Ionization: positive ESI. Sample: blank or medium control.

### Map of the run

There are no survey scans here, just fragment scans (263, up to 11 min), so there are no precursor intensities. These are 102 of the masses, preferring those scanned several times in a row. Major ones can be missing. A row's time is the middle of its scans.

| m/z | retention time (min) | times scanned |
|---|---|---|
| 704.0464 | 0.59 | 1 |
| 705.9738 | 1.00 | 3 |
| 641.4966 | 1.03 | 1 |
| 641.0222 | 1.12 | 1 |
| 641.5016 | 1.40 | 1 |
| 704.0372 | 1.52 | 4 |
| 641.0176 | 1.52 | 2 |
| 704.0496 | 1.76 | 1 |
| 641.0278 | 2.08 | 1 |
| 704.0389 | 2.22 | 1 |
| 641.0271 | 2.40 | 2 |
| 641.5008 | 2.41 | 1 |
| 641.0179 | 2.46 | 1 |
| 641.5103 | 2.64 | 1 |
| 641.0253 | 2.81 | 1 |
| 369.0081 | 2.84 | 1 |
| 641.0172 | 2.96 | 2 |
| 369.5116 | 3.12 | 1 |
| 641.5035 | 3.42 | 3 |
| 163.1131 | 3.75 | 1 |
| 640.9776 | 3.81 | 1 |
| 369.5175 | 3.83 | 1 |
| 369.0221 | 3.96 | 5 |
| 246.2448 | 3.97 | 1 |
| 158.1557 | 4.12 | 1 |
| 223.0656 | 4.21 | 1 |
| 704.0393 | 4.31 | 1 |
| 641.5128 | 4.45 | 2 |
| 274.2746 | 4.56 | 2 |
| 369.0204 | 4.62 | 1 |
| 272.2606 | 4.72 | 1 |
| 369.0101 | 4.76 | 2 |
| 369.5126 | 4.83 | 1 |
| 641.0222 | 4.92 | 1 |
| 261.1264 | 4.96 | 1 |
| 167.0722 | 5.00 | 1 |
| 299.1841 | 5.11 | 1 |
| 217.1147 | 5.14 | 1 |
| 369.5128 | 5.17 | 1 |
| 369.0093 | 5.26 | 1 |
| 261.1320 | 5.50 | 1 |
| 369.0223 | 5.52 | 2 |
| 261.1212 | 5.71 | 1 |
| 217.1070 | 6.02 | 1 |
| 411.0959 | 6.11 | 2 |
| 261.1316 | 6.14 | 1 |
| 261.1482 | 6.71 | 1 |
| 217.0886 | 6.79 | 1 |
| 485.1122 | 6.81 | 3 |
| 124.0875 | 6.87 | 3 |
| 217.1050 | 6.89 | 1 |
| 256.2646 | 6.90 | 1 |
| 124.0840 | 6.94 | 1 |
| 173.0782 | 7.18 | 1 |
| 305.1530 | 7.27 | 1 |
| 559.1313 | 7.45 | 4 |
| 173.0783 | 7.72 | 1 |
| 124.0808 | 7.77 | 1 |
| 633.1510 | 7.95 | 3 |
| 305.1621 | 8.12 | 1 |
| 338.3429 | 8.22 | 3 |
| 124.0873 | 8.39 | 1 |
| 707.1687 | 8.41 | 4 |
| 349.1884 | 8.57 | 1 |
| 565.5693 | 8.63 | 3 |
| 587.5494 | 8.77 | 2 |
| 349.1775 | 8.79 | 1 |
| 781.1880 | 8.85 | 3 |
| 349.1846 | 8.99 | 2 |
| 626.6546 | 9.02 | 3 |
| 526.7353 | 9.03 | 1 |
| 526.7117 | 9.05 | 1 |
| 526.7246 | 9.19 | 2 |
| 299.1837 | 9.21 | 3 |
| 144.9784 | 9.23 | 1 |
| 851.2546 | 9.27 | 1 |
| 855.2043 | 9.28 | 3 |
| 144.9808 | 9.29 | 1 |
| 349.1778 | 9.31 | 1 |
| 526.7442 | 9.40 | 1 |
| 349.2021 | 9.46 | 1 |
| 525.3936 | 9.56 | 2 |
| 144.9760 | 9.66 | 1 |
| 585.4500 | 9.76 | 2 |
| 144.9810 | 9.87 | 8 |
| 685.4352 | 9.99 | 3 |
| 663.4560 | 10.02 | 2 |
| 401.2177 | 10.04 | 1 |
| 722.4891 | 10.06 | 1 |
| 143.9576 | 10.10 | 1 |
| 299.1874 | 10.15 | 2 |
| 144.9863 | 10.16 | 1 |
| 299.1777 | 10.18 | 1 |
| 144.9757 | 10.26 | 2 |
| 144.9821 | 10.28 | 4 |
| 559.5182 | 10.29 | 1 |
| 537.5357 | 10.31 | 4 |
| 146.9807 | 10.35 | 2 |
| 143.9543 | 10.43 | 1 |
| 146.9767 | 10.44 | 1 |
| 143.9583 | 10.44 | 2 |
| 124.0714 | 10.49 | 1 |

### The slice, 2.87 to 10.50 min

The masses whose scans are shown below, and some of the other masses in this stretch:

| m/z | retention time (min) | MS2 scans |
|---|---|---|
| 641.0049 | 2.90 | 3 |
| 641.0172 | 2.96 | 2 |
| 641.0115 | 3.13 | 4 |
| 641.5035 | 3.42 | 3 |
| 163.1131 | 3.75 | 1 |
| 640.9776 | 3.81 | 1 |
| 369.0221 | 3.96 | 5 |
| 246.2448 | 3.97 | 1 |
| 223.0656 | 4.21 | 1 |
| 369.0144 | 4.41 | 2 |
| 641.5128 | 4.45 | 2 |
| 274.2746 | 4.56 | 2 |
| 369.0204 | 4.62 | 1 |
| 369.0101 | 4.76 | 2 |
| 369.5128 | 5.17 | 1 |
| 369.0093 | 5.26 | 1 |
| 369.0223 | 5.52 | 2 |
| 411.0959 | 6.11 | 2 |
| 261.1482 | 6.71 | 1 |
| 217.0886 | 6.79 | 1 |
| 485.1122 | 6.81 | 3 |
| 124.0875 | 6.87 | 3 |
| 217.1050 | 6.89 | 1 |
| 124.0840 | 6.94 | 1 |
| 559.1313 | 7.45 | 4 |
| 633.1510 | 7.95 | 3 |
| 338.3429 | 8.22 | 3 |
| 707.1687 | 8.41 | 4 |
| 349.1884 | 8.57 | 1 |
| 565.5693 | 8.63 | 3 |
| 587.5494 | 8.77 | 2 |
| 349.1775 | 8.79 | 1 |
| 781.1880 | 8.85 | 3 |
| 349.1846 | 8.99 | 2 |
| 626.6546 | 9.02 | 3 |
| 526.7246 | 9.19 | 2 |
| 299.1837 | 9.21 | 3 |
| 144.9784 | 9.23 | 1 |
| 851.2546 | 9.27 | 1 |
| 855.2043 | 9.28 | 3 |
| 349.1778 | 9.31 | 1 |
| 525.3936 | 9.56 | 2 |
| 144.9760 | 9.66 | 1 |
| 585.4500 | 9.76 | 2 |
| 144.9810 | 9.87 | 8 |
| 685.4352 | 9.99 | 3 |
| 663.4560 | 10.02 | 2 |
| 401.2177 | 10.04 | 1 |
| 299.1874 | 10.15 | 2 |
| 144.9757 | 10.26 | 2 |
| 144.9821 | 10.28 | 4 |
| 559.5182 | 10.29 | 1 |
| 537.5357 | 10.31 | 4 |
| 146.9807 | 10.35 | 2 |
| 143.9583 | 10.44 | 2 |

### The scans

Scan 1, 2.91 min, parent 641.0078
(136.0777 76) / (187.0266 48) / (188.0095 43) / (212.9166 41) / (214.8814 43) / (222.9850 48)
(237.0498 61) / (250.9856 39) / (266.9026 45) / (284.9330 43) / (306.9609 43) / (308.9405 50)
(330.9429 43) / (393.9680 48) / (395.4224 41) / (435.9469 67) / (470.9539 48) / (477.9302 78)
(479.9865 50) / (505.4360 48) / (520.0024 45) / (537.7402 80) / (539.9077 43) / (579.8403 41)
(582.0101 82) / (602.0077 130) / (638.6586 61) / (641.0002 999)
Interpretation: Reads as inorganic or metal-containing ion. Estimated probability 0.65.

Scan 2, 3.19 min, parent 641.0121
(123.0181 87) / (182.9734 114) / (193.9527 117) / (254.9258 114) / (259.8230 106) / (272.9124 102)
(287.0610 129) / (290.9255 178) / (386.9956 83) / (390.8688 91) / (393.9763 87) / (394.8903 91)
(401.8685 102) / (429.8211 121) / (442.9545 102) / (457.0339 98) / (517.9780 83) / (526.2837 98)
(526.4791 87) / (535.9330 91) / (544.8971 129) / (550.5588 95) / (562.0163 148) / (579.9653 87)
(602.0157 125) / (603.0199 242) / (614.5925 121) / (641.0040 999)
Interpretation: Reads as inorganic or metal-containing ion. Estimated probability 0.65.

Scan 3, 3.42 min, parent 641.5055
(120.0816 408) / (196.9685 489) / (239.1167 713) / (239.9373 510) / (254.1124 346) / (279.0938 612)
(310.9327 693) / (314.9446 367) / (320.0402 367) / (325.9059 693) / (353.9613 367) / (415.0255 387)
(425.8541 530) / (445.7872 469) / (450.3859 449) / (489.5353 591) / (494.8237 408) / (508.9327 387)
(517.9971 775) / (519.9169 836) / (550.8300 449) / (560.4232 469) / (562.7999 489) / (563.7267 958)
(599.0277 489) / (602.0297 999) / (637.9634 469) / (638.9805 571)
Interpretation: Reads as inorganic or metal-containing ion. Estimated probability 0.65.

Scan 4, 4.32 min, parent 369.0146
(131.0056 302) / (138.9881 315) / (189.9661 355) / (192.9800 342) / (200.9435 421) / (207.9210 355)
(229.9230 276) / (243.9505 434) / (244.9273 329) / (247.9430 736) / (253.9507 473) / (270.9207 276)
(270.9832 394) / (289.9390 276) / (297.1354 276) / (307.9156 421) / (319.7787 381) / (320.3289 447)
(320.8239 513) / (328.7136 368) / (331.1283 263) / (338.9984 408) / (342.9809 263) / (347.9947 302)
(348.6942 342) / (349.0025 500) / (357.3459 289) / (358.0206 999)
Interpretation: Reads as inorganic or metal-containing ion. Estimated probability 0.65.

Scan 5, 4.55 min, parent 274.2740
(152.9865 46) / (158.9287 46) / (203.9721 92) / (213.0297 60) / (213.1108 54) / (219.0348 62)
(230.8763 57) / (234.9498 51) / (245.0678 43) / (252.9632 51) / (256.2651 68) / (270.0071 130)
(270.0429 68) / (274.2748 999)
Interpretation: Best ion formula, uncertain: C16H36NO2+.

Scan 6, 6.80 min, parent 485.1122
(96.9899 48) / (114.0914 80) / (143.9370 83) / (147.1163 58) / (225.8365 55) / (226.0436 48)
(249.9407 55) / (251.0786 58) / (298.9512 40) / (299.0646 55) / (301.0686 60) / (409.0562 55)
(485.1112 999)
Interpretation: Best ion formula, uncertain: C23H21F3N2NaO3S+. Another ion of the same compound would help confirm this. Estimated probability 0.74.
Assigned peaks:
- 114.0914 C6H12NO+
- 147.1163 C11H15+
- 409.0562 C20H14F2NNaO3S+•
- 485.1112 C23H21F3N2NaO3S+ (precursor)

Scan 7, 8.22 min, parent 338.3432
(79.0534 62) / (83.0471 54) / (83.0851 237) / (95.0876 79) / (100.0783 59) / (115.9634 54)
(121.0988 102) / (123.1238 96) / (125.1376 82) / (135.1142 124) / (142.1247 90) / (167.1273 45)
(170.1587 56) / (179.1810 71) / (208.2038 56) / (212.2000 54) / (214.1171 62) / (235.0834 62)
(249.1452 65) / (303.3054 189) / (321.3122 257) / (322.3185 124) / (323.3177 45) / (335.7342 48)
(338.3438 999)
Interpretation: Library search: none. Formula: undetermined. Mass differences fit H2O + NH3 to 303.3054.

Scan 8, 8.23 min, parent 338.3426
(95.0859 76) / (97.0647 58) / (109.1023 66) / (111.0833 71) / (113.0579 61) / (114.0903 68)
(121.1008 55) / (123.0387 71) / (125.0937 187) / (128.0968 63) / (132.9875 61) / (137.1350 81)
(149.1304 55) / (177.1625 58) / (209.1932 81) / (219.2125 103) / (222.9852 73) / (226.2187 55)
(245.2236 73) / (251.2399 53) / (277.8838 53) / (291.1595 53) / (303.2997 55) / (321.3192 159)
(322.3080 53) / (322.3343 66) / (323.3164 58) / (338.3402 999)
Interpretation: Composition C22H44NO+; not identified further. This scan alone may not settle the call.

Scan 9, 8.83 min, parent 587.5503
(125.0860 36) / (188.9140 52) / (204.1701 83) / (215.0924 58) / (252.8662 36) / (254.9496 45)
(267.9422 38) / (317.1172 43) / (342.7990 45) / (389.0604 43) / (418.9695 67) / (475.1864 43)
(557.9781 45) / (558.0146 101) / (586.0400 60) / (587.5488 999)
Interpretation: Best ion formula, uncertain: C36H72N2NaO2+. Another ion of the same compound would help confirm this.

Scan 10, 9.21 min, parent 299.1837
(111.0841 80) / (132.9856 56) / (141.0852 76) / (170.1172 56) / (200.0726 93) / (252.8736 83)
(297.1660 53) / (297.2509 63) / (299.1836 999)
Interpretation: Best ion formula, uncertain: C16H27O5+. This scan alone may not settle the call.

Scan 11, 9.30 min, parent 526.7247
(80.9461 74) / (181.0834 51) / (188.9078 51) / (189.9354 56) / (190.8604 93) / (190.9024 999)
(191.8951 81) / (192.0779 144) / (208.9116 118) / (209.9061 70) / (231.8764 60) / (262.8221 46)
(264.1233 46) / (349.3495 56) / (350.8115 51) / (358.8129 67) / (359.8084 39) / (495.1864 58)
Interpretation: Reads as inorganic or metal-containing ion. Estimated probability 0.65.

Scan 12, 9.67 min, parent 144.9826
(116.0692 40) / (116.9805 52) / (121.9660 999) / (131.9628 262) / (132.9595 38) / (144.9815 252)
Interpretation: Best ion formula, uncertain: C5H2N2NaS+. This scan alone may not settle the call. Much of the strong signal is not assigned to this ion.

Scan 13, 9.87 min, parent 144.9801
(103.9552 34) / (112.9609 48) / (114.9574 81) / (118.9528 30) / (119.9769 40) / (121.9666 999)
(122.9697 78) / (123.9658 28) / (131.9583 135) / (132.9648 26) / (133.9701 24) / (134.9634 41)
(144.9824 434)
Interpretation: Reads as inorganic or metal-containing ion. Estimated probability 0.80.

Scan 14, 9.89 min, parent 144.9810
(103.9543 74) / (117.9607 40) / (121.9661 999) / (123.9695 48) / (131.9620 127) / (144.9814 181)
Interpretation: Reads as inorganic or metal-containing ion. Estimated probability 0.80.

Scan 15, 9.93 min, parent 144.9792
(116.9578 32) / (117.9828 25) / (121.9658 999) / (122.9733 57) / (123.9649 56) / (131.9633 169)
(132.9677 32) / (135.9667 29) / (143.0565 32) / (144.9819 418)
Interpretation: Reads as inorganic or metal-containing ion. Estimated probability 0.80.

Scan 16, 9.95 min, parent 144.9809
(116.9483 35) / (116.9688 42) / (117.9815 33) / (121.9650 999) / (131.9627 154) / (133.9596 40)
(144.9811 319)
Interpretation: Reads as inorganic or metal-containing ion. Estimated probability 0.80.

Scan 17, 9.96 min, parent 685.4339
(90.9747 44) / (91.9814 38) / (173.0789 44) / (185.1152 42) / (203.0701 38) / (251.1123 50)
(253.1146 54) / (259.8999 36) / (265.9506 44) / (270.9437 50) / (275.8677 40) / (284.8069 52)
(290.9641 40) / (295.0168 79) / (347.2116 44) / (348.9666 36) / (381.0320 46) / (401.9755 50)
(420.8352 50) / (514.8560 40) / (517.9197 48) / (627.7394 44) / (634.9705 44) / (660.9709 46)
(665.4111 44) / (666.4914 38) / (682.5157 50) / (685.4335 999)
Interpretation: Best ion formula, uncertain: C42H63NaO4P+. Another ion of the same compound would help confirm this.

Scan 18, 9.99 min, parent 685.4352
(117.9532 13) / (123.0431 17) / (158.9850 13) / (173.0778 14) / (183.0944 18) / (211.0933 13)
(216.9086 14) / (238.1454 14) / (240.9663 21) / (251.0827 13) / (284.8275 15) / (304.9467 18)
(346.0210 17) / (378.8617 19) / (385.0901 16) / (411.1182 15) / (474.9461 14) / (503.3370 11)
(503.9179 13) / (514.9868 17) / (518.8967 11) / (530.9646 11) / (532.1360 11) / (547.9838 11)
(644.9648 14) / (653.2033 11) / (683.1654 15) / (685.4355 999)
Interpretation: Best ion formula, uncertain: C42H63NaO4P+. Another ion of the same compound would help confirm this.

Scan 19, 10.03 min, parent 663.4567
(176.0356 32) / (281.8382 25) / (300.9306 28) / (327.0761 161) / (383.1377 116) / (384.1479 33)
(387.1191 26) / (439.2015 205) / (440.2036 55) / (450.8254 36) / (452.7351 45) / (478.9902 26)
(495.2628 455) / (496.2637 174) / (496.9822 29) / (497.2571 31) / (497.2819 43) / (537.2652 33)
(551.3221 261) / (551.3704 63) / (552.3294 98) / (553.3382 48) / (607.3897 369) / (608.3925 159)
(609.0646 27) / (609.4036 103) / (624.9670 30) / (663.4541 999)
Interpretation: Likely Tris(2,4-di-tert-butylphenyl)phosphate, CC(C)(C)c1ccc(OP(=O)(Oc2ccc(C(C)(C)C)cc2C(C)(C)C)Oc2ccc(C(C)(C)C)cc2C(C)(C)C)c(C(C)(C)C)c1 (C42H63O4P, [M+H]+). Estimated probability 0.80.
Assigned peaks:
- 327.0761 C18H16O4P+
- 439.2015 C26H32O4P+
- 495.2628 C30H40O4P+
- 497.2819 C30H42O4P+
- 607.3897 C38H56O4P+ loss of C4H8
- 609.4036 C38H58O4P+ loss of C4H6
- 663.4541 C42H64O4P+ (precursor)
Chance of each structure for C42H63O4P [M+H]+:
- Tris(2,4-di-tert-butylphenyl)phosphate, CC(C)(C)c1ccc(OP(=O)(Oc2ccc(C(C)(C)C)cc2C(C)(C)C)Oc2ccc(C(C)(C)C)cc2C(C)(C)C)c(C(C)(C)C)c1 80%
- none of these 20%

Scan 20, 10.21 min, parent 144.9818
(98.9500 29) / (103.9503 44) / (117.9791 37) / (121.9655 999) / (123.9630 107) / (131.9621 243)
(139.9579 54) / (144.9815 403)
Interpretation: Reads as inorganic or metal-containing ion. Estimated probability 0.80.

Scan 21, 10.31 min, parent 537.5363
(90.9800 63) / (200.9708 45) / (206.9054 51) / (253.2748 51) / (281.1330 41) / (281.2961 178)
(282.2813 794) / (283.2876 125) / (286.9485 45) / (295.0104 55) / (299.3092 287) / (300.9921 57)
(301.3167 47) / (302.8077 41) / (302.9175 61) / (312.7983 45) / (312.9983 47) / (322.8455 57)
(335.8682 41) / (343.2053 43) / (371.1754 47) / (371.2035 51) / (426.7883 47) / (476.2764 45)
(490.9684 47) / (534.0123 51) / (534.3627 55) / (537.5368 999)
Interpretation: Best ion formula, uncertain: C34H69N2O2+.

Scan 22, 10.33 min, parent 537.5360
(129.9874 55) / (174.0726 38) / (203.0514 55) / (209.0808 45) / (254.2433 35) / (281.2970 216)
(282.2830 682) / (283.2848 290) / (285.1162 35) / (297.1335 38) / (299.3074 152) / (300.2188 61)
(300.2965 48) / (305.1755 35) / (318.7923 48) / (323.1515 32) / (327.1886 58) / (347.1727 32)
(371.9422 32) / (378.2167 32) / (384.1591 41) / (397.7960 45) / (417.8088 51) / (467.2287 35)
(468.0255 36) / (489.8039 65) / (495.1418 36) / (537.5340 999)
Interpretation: Composition C34H69N2O2+; not identified further. This scan alone may not settle the call.

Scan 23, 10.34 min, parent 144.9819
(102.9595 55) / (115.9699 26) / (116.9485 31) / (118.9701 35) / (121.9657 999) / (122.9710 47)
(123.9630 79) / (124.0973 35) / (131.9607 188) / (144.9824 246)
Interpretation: Reads as inorganic or metal-containing ion. Estimated probability 0.80.

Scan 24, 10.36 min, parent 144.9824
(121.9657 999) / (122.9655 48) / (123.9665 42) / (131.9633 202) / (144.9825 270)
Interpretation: Reads as inorganic or metal-containing ion. Estimated probability 0.80.

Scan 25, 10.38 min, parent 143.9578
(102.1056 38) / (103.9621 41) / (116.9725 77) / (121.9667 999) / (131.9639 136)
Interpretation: Reads as inorganic or metal-containing ion. This scan alone may not settle the call. Estimated probability 0.78.

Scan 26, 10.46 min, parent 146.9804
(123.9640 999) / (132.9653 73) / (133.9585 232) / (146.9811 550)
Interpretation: Reads as inorganic or metal-containing ion. Estimated probability 0.80.

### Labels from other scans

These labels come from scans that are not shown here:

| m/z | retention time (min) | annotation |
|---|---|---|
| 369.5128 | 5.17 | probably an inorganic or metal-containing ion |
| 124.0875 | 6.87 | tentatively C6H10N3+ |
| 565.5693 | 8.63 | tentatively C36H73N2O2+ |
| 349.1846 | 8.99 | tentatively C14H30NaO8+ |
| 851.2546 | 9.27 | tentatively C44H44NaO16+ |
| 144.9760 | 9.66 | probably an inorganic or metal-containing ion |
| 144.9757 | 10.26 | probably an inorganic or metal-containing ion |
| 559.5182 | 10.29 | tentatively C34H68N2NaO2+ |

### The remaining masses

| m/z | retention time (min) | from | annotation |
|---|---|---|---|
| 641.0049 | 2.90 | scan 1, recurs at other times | probably an inorganic or metal-containing ion (perhaps background, or a peak's tail) |
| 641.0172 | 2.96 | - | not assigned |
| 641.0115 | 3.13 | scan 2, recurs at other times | probably an inorganic or metal-containing ion (perhaps background, or a peak's tail) |
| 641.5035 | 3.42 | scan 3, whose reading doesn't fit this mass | not assigned |
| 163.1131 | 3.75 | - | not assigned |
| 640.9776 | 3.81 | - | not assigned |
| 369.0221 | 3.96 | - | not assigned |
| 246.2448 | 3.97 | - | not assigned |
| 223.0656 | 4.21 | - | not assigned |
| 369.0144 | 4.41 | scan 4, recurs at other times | probably an inorganic or metal-containing ion (perhaps background, or a peak's tail) |
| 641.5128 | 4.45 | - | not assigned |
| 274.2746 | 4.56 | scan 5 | tentatively C16H36NO2+ |
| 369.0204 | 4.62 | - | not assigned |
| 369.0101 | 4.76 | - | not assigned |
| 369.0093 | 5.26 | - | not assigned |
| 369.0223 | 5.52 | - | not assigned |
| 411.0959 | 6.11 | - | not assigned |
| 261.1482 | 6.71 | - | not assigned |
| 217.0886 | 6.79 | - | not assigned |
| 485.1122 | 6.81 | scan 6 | tentatively C23H21F3N2NaO3S+ |
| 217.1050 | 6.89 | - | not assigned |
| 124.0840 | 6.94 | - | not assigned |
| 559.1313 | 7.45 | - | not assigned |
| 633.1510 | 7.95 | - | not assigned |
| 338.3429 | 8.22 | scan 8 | probably C22H44NO+ |
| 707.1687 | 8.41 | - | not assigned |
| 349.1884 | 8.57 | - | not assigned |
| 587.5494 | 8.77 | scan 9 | tentatively C36H72N2NaO2+ |
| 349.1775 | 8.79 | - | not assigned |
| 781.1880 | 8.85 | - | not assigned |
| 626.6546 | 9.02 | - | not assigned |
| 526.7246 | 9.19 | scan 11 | probably an inorganic or metal-containing ion |
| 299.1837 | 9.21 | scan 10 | tentatively C16H27O5+ |
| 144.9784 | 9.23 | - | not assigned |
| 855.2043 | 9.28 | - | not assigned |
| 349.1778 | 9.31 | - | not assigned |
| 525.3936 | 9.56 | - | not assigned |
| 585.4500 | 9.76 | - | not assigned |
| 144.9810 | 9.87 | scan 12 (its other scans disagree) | tentatively C5H2N2NaS+ (the spectrum may be mixed) |
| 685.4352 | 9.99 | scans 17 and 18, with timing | probably [M+Na]+ of the molecule that gives 663.4560 (likely Tris(2,4-di-tert-butylphenyl)phosphate), usually a lab contaminant |
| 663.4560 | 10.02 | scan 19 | likely Tris(2,4-di-tert-butylphenyl)phosphate, C42H63O4P [M+H]+, usually a lab contaminant |
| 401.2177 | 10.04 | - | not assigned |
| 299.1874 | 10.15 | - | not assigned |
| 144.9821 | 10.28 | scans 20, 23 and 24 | probably an inorganic or metal-containing ion |
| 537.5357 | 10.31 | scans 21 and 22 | tentatively C34H69N2O2+ |
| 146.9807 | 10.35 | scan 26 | probably an inorganic or metal-containing ion |
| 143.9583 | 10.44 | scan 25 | probably an inorganic or metal-containing ion |

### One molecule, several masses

- At 10.02 min, 2 masses probably come from one molecule, likely Tris(2,4-di-tert-butylphenyl)phosphate (C42H63O4P), usually a lab contaminant: 663.4560 [M+H]+ and 685.4352 [M+Na]+.